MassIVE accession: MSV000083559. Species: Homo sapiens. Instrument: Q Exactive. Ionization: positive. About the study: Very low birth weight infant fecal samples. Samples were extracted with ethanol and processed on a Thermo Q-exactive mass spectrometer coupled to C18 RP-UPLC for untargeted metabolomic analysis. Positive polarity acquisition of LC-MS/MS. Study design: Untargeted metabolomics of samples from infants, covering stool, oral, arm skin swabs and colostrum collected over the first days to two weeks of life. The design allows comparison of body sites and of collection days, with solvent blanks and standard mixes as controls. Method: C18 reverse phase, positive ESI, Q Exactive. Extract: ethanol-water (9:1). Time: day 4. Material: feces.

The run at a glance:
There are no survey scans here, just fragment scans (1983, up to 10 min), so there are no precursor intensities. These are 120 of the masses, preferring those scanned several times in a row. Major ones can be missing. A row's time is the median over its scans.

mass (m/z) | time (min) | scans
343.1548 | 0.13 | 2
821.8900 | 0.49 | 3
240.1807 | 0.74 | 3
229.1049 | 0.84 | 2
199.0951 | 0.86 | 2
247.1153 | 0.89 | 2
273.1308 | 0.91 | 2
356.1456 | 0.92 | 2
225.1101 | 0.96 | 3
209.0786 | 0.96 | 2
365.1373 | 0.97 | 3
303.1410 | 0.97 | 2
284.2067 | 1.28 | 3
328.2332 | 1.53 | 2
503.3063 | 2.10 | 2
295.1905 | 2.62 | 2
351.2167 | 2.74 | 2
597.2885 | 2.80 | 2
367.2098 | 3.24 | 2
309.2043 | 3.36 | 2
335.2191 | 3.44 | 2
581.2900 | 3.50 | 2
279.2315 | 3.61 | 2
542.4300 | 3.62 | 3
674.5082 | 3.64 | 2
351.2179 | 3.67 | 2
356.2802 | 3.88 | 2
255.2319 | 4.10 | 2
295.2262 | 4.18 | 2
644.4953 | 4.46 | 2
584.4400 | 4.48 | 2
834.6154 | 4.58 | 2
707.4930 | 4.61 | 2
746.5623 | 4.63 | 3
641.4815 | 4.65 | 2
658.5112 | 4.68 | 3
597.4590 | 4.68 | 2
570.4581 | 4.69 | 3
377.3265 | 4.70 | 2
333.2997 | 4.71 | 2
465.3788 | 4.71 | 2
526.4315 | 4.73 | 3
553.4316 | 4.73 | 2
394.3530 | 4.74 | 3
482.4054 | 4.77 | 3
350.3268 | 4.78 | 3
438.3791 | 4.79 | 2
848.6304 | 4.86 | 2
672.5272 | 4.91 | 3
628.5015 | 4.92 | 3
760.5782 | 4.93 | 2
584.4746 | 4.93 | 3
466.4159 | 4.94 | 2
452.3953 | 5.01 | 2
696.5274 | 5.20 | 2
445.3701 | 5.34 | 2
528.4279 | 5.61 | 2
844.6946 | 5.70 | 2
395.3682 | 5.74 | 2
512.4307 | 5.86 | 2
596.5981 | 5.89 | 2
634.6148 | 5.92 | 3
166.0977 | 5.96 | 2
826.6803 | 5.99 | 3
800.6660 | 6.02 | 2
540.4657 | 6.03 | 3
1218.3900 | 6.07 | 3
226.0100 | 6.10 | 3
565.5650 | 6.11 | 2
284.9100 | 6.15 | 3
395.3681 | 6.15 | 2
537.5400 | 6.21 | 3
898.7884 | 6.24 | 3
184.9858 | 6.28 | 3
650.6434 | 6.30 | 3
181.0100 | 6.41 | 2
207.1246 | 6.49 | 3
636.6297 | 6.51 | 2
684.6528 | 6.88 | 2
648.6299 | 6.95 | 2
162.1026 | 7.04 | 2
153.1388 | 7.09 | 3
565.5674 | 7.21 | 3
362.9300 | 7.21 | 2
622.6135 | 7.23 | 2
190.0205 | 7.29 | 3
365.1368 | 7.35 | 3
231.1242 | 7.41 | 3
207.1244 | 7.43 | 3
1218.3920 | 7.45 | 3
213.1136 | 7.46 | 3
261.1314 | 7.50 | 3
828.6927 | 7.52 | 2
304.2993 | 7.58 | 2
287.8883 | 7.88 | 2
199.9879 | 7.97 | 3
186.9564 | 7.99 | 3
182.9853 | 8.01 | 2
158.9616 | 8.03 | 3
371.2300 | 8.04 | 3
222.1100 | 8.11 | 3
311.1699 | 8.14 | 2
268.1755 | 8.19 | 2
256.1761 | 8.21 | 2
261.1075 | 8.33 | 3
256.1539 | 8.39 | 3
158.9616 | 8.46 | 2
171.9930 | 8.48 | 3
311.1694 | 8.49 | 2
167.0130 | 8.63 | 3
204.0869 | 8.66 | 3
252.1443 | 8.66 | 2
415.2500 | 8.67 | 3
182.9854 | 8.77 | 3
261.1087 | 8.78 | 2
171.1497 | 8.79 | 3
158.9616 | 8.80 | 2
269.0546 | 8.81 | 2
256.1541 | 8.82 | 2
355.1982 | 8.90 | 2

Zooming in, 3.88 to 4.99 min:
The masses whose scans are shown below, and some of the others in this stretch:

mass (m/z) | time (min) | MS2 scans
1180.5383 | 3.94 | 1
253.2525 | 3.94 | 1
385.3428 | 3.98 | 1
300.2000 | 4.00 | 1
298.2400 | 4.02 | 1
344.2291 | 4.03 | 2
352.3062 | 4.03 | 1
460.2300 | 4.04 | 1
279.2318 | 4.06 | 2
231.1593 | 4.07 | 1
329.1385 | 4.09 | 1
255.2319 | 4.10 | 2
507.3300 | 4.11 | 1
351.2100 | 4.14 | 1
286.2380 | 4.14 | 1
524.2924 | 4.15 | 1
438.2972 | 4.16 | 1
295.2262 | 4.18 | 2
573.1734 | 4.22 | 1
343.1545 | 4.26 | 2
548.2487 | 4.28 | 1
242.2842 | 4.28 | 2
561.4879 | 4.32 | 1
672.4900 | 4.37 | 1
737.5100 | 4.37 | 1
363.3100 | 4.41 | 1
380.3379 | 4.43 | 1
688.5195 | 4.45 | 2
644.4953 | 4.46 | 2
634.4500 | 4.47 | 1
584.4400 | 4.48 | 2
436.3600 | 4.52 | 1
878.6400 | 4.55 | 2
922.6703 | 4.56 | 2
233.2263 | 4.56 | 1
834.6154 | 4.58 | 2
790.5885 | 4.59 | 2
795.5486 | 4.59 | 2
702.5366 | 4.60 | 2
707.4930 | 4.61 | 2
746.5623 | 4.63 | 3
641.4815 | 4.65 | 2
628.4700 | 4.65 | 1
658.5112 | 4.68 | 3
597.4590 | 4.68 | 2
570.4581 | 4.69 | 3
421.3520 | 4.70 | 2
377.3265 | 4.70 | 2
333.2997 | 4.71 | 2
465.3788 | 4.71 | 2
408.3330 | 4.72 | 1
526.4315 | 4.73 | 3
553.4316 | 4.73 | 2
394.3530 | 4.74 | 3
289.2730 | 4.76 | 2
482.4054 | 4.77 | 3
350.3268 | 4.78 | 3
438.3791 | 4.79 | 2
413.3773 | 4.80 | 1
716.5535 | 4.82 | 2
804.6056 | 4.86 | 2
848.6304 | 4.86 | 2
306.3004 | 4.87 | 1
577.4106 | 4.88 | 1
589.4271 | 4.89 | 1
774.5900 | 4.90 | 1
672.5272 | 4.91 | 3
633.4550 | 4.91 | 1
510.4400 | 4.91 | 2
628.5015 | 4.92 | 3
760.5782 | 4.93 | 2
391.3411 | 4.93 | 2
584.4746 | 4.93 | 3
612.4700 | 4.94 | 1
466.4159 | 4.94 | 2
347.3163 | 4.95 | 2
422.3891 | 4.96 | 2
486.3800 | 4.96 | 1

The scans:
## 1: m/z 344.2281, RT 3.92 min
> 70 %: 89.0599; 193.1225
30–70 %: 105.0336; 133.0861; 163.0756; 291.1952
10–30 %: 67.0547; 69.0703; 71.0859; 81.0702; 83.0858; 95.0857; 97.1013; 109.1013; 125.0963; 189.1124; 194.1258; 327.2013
Ion formula C14H34NO8+; adduct and structure open. Confidence 0.97. Class: Organooxygen compounds. A better scan would help confirm this.
Annotated peaks: 67.0547 C5H7+; 69.0703 C5H9+; 71.0859 C5H11+; 81.0702 C6H9+; 83.0858 C6H11+; 89.0599 C4H9O2+; 95.0857 C7H11+; 97.1013 C7H13+; 105.0336 C7H5O+; 109.1013 C8H13+; 125.0963 C8H13O+; 163.0756 C10H11O2+; 189.1124 C9H17O4+; 327.2013 C14H31O8+

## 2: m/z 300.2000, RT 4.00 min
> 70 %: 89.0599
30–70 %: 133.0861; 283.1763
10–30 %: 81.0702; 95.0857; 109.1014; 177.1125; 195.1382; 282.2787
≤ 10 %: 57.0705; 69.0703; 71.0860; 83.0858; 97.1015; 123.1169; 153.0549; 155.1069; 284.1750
[M+NH4]+ of C12H26O7; best candidate, uncertain: Hexaethylene glycol, OCCOCCOCCOCCOCCOCCO. A better scan would help confirm this. Confidence 0.61.
Chance of each structure for C12H26O7 [M+NH4]+: Hexaethylene glycol, OCCOCCOCCOCCOCCOCCO (0.61); something else (0.39)
Annotated peaks: 57.0705 C4H9+; 69.0703 C5H9+; 71.0860 C5H11+; 81.0702 C6H9+; 83.0858 C6H11+; 89.0599 C4H9O2+; 95.0857 C7H11+; 97.1015 C7H13+; 109.1014 C8H13+; 123.1169 C9H15+; 153.0549 C8H9O3+; 155.1069 C9H15O2+; 283.1763 C12H27O7+

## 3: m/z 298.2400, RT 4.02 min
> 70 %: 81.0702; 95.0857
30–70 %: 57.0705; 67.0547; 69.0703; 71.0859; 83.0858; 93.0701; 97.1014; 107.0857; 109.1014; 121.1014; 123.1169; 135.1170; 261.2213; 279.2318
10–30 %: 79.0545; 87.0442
Best ion formula, uncertain: C17H32NO3+. Another ion of the same compound would help confirm this. Confidence 0.60.
Annotated peaks: 57.0705 C4H9+; 67.0547 C5H7+; 69.0703 C5H9+; 71.0859 C5H11+; 79.0545 C6H7+; 81.0702 C6H9+; 83.0858 C6H11+; 87.0442 C4H7O2+; 93.0701 C7H9+; 95.0857 C7H11+; 97.1014 C7H13+; 107.0857 C8H11+; 109.1014 C8H13+; 121.1014 C9H13+; 123.1169 C9H15+; 135.1170 C10H15+

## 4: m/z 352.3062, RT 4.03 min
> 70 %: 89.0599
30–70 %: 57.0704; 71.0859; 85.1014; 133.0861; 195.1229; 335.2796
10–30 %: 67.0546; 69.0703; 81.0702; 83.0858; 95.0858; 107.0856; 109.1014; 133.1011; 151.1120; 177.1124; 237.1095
Likely formula C18H38O5 ([M+NH4]+, ion C18H42NO5+). Confidence 0.94. Class: Organooxygen compounds.
Chance of each structure for C18H38O5 [M+NH4]+: 2-[2-[2-(2-decoxyethoxy)ethoxy]ethoxy]ethanol, CCCCCCCCCCOCCOCCOCCOCCO (0.43); 2-[2-[2-[2-(8-methylnonoxy)ethoxy]ethoxy]ethoxy]ethanol, CC(C)CCCCCCCOCCOCCOCCOCCO (0.06); something else (0.51)
Annotated peaks: 57.0704 C4H9+; 67.0546 C5H7+; 69.0703 C5H9+; 71.0859 C5H11+; 81.0702 C6H9+; 83.0858 C6H11+; 85.1014 C6H13+; 95.0858 C7H11+; 107.0856 C8H11+; 109.1014 C8H13+; 151.1120 C10H15O+; 195.1229 C8H19O5+; 335.2796 C18H39O5+

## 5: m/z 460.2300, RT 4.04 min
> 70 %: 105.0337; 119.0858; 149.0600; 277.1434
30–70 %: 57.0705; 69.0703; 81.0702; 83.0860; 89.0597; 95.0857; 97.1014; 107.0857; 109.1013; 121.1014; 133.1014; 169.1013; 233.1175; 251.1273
Likely formula C25H30O7 ([M+NH4]+, ion C25H34NO7+). A better scan would help confirm this. Confidence 0.84.
Annotated peaks: 57.0705 C4H9+; 69.0703 C5H9+; 81.0702 C6H9+; 83.0860 C6H11+; 95.0857 C7H11+; 97.1014 C7H13+; 105.0337 C7H5O+; 107.0857 C8H11+; 109.1013 C8H13+; 119.0858 C9H11+; 121.1014 C9H13+; 149.0600 C9H9O2+; 169.1013 C13H13+; 233.1175 C14H17O3+; 251.1273 C14H19O4+; 277.1434 C16H21O4+

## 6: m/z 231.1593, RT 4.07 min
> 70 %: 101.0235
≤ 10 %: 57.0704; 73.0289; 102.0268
[M+H]+ of C12H22O4; best candidate, uncertain: Dibutyl succinate, CCCCOC(=O)CCC(=O)OCCCC. Confidence 0.66. Class: Fatty Acyls.
Chance of each structure for C12H22O4 [M+H]+: Dibutyl succinate, CCCCOC(=O)CCC(=O)OCCCC (0.66); bis(2-methylpropyl) 2-methylpropanedioate, CC(C)COC(=O)C(C)C(=O)OCC(C)C (0.04); something else (0.30)
Annotated peaks: 57.0704 C4H9+; 73.0289 C3H5O2+; 101.0235 C4H5O3+

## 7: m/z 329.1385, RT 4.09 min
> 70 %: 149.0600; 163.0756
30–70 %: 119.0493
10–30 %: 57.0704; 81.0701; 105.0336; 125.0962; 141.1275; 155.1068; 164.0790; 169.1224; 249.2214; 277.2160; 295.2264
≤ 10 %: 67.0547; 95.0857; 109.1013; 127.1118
Likely formula C19H20O5 ([M+H]+, ion C19H21O5+). Confidence 0.90.
Chance of each structure for C19H20O5 [M+H]+: 2-(2-benzoyloxyethoxy)ethyl 4-methylbenzoate, Cc1ccc(C(=O)OCCOCCOC(=O)c2ccccc2)cc1 (0.18); something else (0.82)
Annotated peaks: 57.0704 C4H9+; 67.0547 C5H7+; 81.0701 C6H9+; 95.0857 C7H11+; 105.0336 C7H5O+; 109.1013 C8H13+; 119.0493 C8H7O+; 125.0962 C8H13O+; 127.1118 C8H15O+; 149.0600 C9H9O2+; 155.1068 C9H15O2+; 163.0756 C10H11O2+

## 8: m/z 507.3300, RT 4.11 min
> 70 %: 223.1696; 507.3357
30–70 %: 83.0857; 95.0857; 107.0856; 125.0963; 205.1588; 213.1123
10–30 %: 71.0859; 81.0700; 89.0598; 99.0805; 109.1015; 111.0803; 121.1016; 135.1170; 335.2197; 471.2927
Low-mass fragments fit 135.1170 C10H15+, 121.1016 C9H13+, 109.1015 C8H13+, 107.0856 C8H11+, 95.0857 C7H11+, 89.0598 C4H9O2+, 83.0857 C6H11+, 81.0700 C6H9+, 71.0859 C5H11+. Often a marker: 89.0598 (polyethylene glycol unit); isomers are possible. Ranked ion formulas (unconfirmed): C29H47O7+, score 0.24. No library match.

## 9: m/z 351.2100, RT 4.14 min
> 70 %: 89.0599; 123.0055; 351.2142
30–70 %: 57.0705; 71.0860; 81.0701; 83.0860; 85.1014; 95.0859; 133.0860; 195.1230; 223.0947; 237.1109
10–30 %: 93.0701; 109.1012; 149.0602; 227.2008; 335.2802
Low-mass fragments fit 109.1012 C8H13+, 95.0859 C7H11+, 93.0701 C7H9+, 89.0599 C4H9O2+, 85.1014 C6H13+, 83.0860 C6H11+, 81.0701 C6H9+, 71.0860 C5H11+, 57.0705 C4H9+. Often a marker: 89.0599 (polyethylene glycol unit); isomers are possible. No formula scored well. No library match.

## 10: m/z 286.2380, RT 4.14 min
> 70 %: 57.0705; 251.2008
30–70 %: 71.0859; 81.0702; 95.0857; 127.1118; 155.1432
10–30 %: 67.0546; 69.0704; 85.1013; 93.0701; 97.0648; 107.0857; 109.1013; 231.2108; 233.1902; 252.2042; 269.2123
Best ion formula, uncertain: C16H32NO3+. Confidence 0.80.
Annotated peaks: 57.0705 C4H9+; 67.0546 C5H7+; 69.0704 C5H9+; 71.0859 C5H11+; 81.0702 C6H9+; 85.1013 C6H13+; 93.0701 C7H9+; 95.0857 C7H11+; 97.0648 C6H9O+; 107.0857 C8H11+; 109.1013 C8H13+; 127.1118 C8H15O+; 155.1432 C10H19O+; 233.1902 C16H25O+; 251.2008 C16H27O2+; 269.2123 C16H29O3+

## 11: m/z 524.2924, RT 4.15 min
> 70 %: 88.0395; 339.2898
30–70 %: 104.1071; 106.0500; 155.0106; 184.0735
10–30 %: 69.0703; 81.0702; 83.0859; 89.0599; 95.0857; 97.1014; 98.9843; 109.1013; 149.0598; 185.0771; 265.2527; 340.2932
Low-mass fragments fit 109.1013 C8H13+, 106.0500 C3H8NO3+, 104.1071 C5H14NO+, 97.1014 C7H13+, 95.0857 C7H11+, 89.0599 C4H9O2+, 88.0395 C3H6NO2+, 83.0859 C6H11+, 81.0702 C6H9+, 69.0703 C5H9+. Often a marker: 104.1071 (choline), 89.0599 (polyethylene glycol unit); isomers are possible. No formula scored well. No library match.

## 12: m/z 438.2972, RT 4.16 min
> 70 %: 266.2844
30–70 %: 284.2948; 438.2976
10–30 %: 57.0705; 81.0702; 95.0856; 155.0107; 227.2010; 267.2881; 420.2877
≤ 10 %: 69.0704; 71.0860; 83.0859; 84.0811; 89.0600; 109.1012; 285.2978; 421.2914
[M+H]+ of C21H44NO6P. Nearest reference: LPE O-16:1; the fit is partial. Double-bond position and branching are not determined. Belongs to ether lysophosphatidylethanolamine.
Annotated peaks: 81.0702 C6H9+; 83.0859 C6H11+; 84.0811 C5H10N+; 95.0856 C7H11+; 155.0107 C3H8O5P+; 266.2844 C18H36N+; 284.2948 C18H38NO+; 420.2877 C21H43NO5P+; 438.2976 precursor

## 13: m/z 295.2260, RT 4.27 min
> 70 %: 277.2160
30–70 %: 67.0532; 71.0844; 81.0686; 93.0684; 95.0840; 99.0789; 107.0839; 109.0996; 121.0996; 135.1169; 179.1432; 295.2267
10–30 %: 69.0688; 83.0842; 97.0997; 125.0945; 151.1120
FA 18:3;O, C18H30O3, [M+H]+ (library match). (fatty acid).
Annotated peaks: 67.0532 C5H7+; 69.0688 C5H9+; 135.1169 C10H15+; 151.1120 C10H15O+; 179.1432 C12H19O+; 277.2160 C18H29O2+; 295.2267 precursor

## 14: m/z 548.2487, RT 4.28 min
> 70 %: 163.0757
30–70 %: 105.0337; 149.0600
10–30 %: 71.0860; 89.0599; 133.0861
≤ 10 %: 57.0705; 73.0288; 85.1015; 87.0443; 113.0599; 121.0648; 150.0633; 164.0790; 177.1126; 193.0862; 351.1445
Likely formula C28H34O10 ([M+NH4]+, ion C28H38NO10+). Confidence 0.93. Class: Benzene and substituted derivatives.
Annotated peaks: 57.0705 C4H9+; 71.0860 C5H11+; 73.0288 C3H5O2+; 85.1015 C6H13+; 87.0443 C4H7O2+; 89.0599 C4H9O2+; 105.0337 C7H5O+; 113.0599 C6H9O2+; 121.0648 C8H9O+; 149.0600 C9H9O2+; 163.0757 C10H11O2+; 177.1126 C8H17O4+; 193.0862 C11H13O3+; 351.1445 C18H23O7+

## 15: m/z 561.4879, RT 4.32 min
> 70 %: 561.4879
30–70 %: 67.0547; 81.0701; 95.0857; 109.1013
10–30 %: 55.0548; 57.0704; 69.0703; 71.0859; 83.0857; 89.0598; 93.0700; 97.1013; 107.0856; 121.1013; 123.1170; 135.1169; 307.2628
Ion formula C36H65O4+; adduct and structure open. Confidence 1.00.
Annotated peaks: 55.0548 C4H7+; 57.0704 C4H9+; 67.0547 C5H7+; 69.0703 C5H9+; 71.0859 C5H11+; 81.0701 C6H9+; 83.0857 C6H11+; 93.0700 C7H9+; 95.0857 C7H11+; 97.1013 C7H13+; 107.0856 C8H11+; 109.1013 C8H13+; 121.1013 C9H13+; 123.1170 C9H15+; 135.1169 C10H15+; 307.2628 C20H35O2+; 561.4879 precursor

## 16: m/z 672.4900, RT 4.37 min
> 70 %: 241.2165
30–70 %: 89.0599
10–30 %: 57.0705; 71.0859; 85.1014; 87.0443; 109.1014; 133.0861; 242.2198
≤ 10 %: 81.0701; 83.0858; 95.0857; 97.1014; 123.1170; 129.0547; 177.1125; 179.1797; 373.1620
Likely formula C33H66O12 ([M+NH4]+, ion C33H70NO12+). A better scan would help confirm this. Confidence 0.72.
Chance of each structure for C33H66O12 [M+NH4]+: CCCCCCCCCCCCCOCCOCCOCCOCCOCCOCCOCCOCCOCCOCC(=O)O (0.38); something else (0.62)
Annotated peaks: 57.0705 C4H9+; 71.0859 C5H11+; 81.0701 C6H9+; 83.0858 C6H11+; 85.1014 C6H13+; 87.0443 C4H7O2+; 89.0599 C4H9O2+; 95.0857 C7H11+; 97.1014 C7H13+; 109.1014 C8H13+; 123.1170 C9H15+; 129.0547 C6H9O3+; 177.1125 C8H17O4+; 179.1797 C13H23+; 241.2165 C15H29O2+

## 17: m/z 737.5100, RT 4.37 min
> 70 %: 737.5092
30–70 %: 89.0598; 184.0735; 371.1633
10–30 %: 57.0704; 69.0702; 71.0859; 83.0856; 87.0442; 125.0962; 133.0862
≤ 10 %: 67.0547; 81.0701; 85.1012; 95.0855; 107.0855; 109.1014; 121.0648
Low-mass fragments fit 109.1014 C8H13+, 107.0855 C8H11+, 95.0855 C7H11+, 89.0598 C4H9O2+, 87.0442 C4H7O2+, 85.1012 C6H13+, 83.0856 C6H11+, 81.0701 C6H9+, 71.0859 C5H11+, 69.0702 C5H9+, 67.0547 C5H7+, 57.0704 C4H9+. Often a marker: 89.0598 (polyethylene glycol unit); isomers are possible. No formula scored well. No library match.

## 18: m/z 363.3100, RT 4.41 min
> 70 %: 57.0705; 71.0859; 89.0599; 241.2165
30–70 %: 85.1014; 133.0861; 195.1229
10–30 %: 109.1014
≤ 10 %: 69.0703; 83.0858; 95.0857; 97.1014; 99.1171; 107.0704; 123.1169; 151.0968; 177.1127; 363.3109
Ion formula C20H43O5+; adduct and structure open. Confidence 1.00. Class: Organooxygen compounds.
Annotated peaks: 57.0705 C4H9+; 69.0703 C5H9+; 71.0859 C5H11+; 83.0858 C6H11+; 85.1014 C6H13+; 95.0857 C7H11+; 97.1014 C7H13+; 99.1171 C7H15+; 107.0704 C4H11O3+; 109.1014 C8H13+; 123.1169 C9H15+; 151.0968 C6H15O4+; 195.1229 C8H19O5+; 363.3109 precursor

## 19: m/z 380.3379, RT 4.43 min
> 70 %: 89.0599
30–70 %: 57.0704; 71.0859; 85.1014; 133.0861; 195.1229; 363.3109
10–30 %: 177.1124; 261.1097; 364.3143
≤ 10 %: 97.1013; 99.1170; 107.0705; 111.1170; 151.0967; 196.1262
[M+NH4]+ of C20H42O5; probably 3,6,9,12-Tetraoxatetracosan-1-ol, CCCCCCCCCCCCOCCOCCOCCOCCO or a near isomer. Confidence 0.79. Class: Organooxygen compounds.
Annotated peaks: 57.0704 C4H9+; 71.0859 C5H11+; 85.1014 C6H13+; 97.1013 C7H13+; 99.1170 C7H15+; 107.0705 C4H11O3+; 111.1170 C8H15+; 151.0967 C6H15O4+; 195.1229 C8H19O5+; 363.3109 C20H43O5+

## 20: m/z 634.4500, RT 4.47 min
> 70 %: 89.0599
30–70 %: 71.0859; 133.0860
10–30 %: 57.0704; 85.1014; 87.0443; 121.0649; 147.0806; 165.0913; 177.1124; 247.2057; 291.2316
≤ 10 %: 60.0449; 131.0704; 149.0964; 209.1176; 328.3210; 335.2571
Ion formula C33H64NO10+; adduct and structure open. Confidence 1.00.
Annotated peaks: 57.0704 C4H9+; 71.0859 C5H11+; 85.1014 C6H13+; 87.0443 C4H7O2+; 89.0599 C4H9O2+; 121.0649 C8H9O+; 131.0704 C6H11O3+; 147.0806 C10H11O+; 149.0964 C10H13O+; 165.0913 C10H13O2+; 177.1124 C8H17O4+; 209.1176 C12H17O3+; 247.2057 C17H27O+; 291.2316 C19H31O2+; 328.3210 C20H42NO2+; 335.2571 C21H35O3+

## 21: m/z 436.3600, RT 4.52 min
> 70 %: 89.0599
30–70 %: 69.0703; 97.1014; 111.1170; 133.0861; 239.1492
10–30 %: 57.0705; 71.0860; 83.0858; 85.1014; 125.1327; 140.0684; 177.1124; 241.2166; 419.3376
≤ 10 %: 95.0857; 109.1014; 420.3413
Likely formula C23H46O6 ([M+NH4]+, ion C23H50NO6+). Confidence 0.93. Class: Organooxygen compounds.
Chance of each structure for C23H46O6 [M+NH4]+: CCCCCCCCCCCC1COCCOCCOCCOCCOCCO1 (in silico) (0.07); CCCCCCCCCCCC=COCCOCCOCCOCCOCCO (in silico) (0.05); something else (0.88)
Annotated peaks: 57.0705 C4H9+; 69.0703 C5H9+; 71.0860 C5H11+; 83.0858 C6H11+; 85.1014 C6H13+; 95.0857 C7H11+; 97.1014 C7H13+; 109.1014 C8H13+; 111.1170 C8H15+; 125.1327 C9H17+; 239.1492 C10H23O6+; 419.3376 C23H47O6+

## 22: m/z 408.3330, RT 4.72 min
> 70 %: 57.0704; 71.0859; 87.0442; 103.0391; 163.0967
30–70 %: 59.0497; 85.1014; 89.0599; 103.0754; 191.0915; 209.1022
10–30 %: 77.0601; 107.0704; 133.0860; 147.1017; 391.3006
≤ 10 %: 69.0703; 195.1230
Likely formula C21H42O6 ([M+NH4]+, ion C21H46NO6+). Confidence 0.99. Class: Carboxylic acids and derivatives.
Annotated peaks: 57.0704 C4H9+; 59.0497 C3H7O+; 69.0703 C5H9+; 71.0859 C5H11+; 77.0601 C3H9O2+; 85.1014 C6H13+; 87.0442 C4H7O2+; 103.0391 C4H7O3+; 103.0754 C5H11O2+; 107.0704 C4H11O3+; 147.1017 C7H15O3+; 163.0967 C7H15O4+; 191.0915 C8H15O5+; 195.1230 C8H19O5+; 209.1022 C8H17O6+

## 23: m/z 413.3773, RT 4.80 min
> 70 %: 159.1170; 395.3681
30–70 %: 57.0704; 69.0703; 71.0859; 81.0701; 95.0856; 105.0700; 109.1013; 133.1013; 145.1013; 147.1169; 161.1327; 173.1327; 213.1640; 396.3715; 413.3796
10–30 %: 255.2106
Ion formula C29H49O+; adduct and structure open. Confidence 1.00. Class: Steroids and steroid derivatives.
Annotated peaks: 57.0704 C4H9+; 69.0703 C5H9+; 71.0859 C5H11+; 81.0701 C6H9+; 95.0856 C7H11+; 105.0700 C8H9+; 109.1013 C8H13+; 145.1013 C11H13+; 147.1169 C11H15+; 159.1170 C12H15+; 161.1327 C12H17+; 173.1327 C13H17+; 213.1640 C16H21+; 255.2106 C19H27+; 395.3681 C29H47+; 413.3796 precursor

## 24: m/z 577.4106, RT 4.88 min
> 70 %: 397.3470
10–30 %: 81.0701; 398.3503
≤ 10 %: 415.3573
Likely formula C34H56O7 ([M+H]+, ion C34H57O7+). Confidence 0.96. Class: Steroids and steroid derivatives.
Chance of each structure for C34H56O7 [M+H]+: CC(C)C(C)CCC(C)C1CCC2C3C(=O)C=C4CC(OC5OC(CO)C(O)C(O)C5O)CCC4(C)C3CCC12C (in silico) (0.11); CC(C)C(C)CCC(C)C1CCC2C3CC=C4CC(OC5OC(CO)C(O)C(O)C5O)CCC4(C)C3C(=O)CC12C (0.04); something else (0.85)
Annotated peaks: 81.0701 C6H9+; 397.3470 C28H45O+; 415.3573 C28H47O2+

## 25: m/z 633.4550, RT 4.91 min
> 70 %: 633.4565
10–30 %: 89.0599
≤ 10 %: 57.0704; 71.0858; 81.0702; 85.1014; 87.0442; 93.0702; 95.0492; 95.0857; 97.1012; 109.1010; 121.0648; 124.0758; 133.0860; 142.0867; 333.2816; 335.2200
Likely formula C32H66O10 ([M+Na]+, ion C32H66NaO10+). Confidence 0.92. Class: Organooxygen compounds. Another ion of the same compound would help confirm this.
Annotated peaks: 57.0704 C4H9+; 71.0858 C5H11+; 81.0702 C6H9+; 85.1014 C6H13+; 87.0442 C4H7O2+; 89.0599 C4H9O2+; 93.0702 C7H9+; 95.0492 C6H7O+; 95.0857 C7H11+; 97.1012 C7H13+; 109.1010 C8H13+; 121.0648 C8H9O+; 333.2816 C22H37O2+; 633.4565 precursor

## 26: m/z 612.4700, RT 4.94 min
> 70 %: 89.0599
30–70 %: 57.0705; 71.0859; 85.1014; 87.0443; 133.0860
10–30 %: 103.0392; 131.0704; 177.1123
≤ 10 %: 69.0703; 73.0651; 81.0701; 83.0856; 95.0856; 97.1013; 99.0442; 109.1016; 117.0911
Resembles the [M+NH4]+ spectrum of Polidocanol (CCCCCCCCCCCCOCCOCCOCCOCCOCCOCCOCCOCCOCCO, m/z 600.4681); the precursor differs by +C. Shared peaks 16, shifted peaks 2. Ion C31H66NO10+, neutral C31H62O10. The link is tentative.
Annotated peaks: 57.0705 C4H9+; 69.0703 C5H9+; 71.0859 C5H11+; 73.0651 C4H9O+; 81.0701 C6H9+; 83.0856 C6H11+; 85.1014 C6H13+; 87.0443 C4H7O2+; 89.0599 C4H9O2+; 95.0856 C7H11+; 97.1013 C7H13+; 99.0442 C5H7O2+; 109.1016 C8H13+; 117.0911 C6H13O2+; 131.0704 C6H11O3+; 177.1123 C8H17O4+

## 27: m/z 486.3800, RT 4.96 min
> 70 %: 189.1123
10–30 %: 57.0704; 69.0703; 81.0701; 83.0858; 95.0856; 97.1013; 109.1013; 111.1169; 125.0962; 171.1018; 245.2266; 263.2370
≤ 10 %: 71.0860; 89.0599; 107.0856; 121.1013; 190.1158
Likely formula C27H48O6 ([M+NH4]+, ion C27H52NO6+). Confidence 0.94.
Annotated peaks: 57.0704 C4H9+; 69.0703 C5H9+; 71.0860 C5H11+; 81.0701 C6H9+; 83.0858 C6H11+; 95.0856 C7H11+; 97.1013 C7H13+; 107.0856 C8H11+; 109.1013 C8H13+; 111.1169 C8H15+; 121.1013 C9H13+; 125.0962 C8H13O+; 171.1018 C9H15O3+; 189.1123 C9H17O4+; 245.2266 C18H29+; 263.2370 C18H31O+

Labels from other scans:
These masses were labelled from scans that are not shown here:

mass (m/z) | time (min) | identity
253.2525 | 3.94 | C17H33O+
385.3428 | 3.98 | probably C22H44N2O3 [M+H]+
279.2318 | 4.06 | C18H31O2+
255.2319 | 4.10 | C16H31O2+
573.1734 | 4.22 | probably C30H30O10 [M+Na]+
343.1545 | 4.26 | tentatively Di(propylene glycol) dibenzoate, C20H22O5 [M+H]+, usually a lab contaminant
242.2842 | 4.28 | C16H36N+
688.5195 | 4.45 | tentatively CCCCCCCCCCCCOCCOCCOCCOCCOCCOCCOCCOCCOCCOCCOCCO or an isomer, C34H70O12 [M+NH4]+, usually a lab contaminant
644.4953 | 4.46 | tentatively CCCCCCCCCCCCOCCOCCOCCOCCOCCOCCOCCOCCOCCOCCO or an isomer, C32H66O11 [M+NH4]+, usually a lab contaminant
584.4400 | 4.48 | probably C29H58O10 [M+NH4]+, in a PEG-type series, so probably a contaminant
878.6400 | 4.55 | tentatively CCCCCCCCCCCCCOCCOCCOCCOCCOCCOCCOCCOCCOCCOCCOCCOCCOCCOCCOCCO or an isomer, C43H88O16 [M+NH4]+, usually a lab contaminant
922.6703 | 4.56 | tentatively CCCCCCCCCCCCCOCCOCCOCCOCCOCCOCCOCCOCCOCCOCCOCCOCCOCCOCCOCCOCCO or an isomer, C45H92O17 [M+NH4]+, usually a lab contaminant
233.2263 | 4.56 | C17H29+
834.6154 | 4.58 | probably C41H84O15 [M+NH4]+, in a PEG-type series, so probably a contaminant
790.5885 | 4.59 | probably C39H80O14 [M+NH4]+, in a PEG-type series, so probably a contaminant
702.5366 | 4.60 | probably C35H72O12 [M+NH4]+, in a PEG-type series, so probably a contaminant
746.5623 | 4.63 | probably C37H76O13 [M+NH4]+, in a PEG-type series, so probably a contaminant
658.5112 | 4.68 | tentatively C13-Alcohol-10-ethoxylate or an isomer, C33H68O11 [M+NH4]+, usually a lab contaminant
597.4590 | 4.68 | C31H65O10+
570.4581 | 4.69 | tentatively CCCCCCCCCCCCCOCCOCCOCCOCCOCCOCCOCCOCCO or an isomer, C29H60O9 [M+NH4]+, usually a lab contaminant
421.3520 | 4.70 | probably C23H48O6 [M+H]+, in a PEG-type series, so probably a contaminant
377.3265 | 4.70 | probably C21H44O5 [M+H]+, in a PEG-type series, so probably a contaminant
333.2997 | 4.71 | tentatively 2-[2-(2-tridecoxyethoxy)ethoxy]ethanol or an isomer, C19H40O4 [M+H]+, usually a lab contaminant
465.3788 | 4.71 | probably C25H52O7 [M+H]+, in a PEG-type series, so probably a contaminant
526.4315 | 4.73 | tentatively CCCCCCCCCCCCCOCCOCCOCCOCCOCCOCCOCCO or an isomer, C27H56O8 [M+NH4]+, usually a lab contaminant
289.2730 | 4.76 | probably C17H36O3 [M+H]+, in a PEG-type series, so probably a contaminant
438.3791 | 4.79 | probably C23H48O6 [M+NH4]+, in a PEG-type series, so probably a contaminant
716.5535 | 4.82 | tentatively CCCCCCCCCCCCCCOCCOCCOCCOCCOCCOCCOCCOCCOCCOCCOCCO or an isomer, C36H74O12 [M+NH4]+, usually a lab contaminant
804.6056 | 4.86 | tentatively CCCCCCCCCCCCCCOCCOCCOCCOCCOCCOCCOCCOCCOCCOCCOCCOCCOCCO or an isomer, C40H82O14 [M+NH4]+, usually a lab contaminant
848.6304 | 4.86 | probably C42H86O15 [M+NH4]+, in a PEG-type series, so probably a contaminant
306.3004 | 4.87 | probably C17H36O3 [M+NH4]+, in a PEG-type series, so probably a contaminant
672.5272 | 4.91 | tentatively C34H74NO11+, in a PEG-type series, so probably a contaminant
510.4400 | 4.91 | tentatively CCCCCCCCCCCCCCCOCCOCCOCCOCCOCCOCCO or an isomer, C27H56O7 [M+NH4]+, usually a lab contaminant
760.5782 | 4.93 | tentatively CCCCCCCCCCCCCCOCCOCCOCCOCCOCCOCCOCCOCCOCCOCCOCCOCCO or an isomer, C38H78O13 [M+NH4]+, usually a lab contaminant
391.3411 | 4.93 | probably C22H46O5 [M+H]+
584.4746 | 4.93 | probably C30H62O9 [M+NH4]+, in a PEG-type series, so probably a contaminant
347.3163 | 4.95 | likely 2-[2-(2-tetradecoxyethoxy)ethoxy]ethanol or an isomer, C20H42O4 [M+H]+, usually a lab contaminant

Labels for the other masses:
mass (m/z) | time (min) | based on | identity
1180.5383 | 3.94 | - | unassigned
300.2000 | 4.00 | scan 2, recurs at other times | tentatively Hexaethylene glycol, C12H26O7 [M+NH4]+, usually a lab contaminant (perhaps background, or a peak's tail)
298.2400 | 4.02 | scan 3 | tentatively C17H32NO3+
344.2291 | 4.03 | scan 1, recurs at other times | probably C14H34NO8+ (perhaps background, or a peak's tail)
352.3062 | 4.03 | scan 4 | probably C18H38O5 [M+NH4]+
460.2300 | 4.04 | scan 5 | probably C25H30O7 [M+NH4]+
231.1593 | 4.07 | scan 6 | tentatively Dibutyl succinate, C12H22O4 [M+H]+, usually a lab contaminant
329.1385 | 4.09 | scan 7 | probably C19H20O5 [M+H]+
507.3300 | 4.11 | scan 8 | unassigned
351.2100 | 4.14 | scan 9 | unassigned
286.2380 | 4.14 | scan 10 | tentatively C16H32NO3+
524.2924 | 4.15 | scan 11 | unassigned
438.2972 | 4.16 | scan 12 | tentatively LPE O-16:1 or an isomer, C21H44NO6P [M+H]+
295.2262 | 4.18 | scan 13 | putatively FA 18:3;O, C18H30O3 [M+H]+
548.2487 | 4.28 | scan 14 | probably C28H34O10 [M+NH4]+
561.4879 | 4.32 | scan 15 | C36H65O4+
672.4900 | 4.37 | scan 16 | probably C33H66O12 [M+NH4]+
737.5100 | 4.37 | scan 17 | unassigned
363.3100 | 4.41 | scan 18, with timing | probably [M+H]+ of the molecule that gives 380.3379 (likely 3,6,9,12-Tetraoxatetracosan-1-ol or an isomer), usually a lab contaminant
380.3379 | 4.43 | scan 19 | likely 3,6,9,12-Tetraoxatetracosan-1-ol or an isomer, C20H42O5 [M+NH4]+, usually a lab contaminant
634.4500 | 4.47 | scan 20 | C33H64NO10+
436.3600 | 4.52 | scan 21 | probably C23H46O6 [M+NH4]+
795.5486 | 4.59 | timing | probably [M+Na]+ of the molecule that gives 790.5885 (C39H80O14), in a PEG-type series, so probably a contaminant
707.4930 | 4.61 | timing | probably [M+Na]+ of the molecule that gives 702.5366 (C35H72O12), in a PEG-type series, so probably a contaminant
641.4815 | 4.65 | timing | probably [M+H]+ of the molecule that gives 658.5112 (tentatively C13-Alcohol-10-ethoxylate or an isomer), usually a lab contaminant
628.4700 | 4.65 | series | likely an ethoxylated polymer, in a series with steps of C2H4O
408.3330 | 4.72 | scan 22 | probably C21H42O6 [M+NH4]+
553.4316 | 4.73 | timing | probably [M+H]+ of the molecule that gives 570.4581 (tentatively CCCCCCCCCCCCCOCCOCCOCCOCCOCCOCCOCCOCCO or an isomer), usually a lab contaminant
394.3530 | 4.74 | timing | probably [M+NH4]+ of the molecule that gives 377.3265 (C21H44O5), in a PEG-type series, so probably a contaminant
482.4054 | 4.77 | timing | probably [M+NH4]+ of the molecule that gives 465.3788 (C25H52O7), in a PEG-type series, so probably a contaminant
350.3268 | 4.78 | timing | probably [M+NH4]+ of the molecule that gives 333.2997 (tentatively 2-[2-(2-tridecoxyethoxy)ethoxy]ethanol or an isomer), usually a lab contaminant
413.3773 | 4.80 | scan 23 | C29H49O+
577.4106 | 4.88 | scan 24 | probably C34H56O7 [M+H]+
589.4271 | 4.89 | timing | probably [M+Na]+ of the molecule that gives 584.4746 (C30H62O9), in a PEG-type series, so probably a contaminant
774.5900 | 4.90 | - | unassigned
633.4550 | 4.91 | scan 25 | probably C32H66O10 [M+Na]+
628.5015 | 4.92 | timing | probably [M+NH4]+ of the molecule that gives 633.4550 (C32H66O10)
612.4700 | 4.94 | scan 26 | probably C31H62O10 [M+NH4]+
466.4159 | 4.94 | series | likely an ethoxylated polymer, in a series with steps of C2H4O
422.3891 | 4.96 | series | likely an ethoxylated polymer, in a series with steps of C2H4O
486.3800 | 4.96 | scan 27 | probably C27H48O6 [M+NH4]+

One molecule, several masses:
- At 4.43 min, 2 masses probably come from one molecule, likely 3,6,9,12-Tetraoxatetracosan-1-ol or an isomer (C20H42O5), usually a lab contaminant: 380.3379 [M+NH4]+ and 363.3100 [M+H]+.
- At 4.59 min, 2 masses probably come from one molecule, C39H80O14, in a PEG-type series, so probably a contaminant: 790.5885 [M+NH4]+ and 795.5486 [M+Na]+.
- At 4.60 min, 2 masses probably come from one molecule, C35H72O12, in a PEG-type series, so probably a contaminant: 702.5366 [M+NH4]+ and 707.4930 [M+Na]+.
- At 4.68 min, 2 masses probably come from one molecule, tentatively C13-Alcohol-10-ethoxylate or an isomer (C33H68O11), usually a lab contaminant: 658.5112 [M+NH4]+ and 641.4815 [M+H]+.
- At 4.69 min, 2 masses probably come from one molecule, tentatively CCCCCCCCCCCCCOCCOCCOCCOCCOCCOCCOCCOCCO or an isomer (C29H60O9), usually a lab contaminant: 570.4581 [M+NH4]+ and 553.4316 [M+H]+.
- At 4.70 min, 2 masses probably come from one molecule, C21H44O5, in a PEG-type series, so probably a contaminant: 377.3265 [M+H]+ and 394.3530 [M+NH4]+.
- At 4.71 min, 2 masses probably come from one molecule, tentatively 2-[2-(2-tridecoxyethoxy)ethoxy]ethanol or an isomer (C19H40O4), usually a lab contaminant: 333.2997 [M+H]+ and 350.3268 [M+NH4]+.
- At 4.71 min, 2 masses probably come from one molecule, C25H52O7, in a PEG-type series, so probably a contaminant: 465.3788 [M+H]+ and 482.4054 [M+NH4]+.
- At 4.91 min, 2 masses probably come from one molecule, C32H66O10: 633.4550 [M+Na]+ and 628.5015 [M+NH4]+.
- At 4.93 min, 2 masses probably come from one molecule, C30H62O9, in a PEG-type series, so probably a contaminant: 584.4746 [M+NH4]+ and 589.4271 [M+Na]+.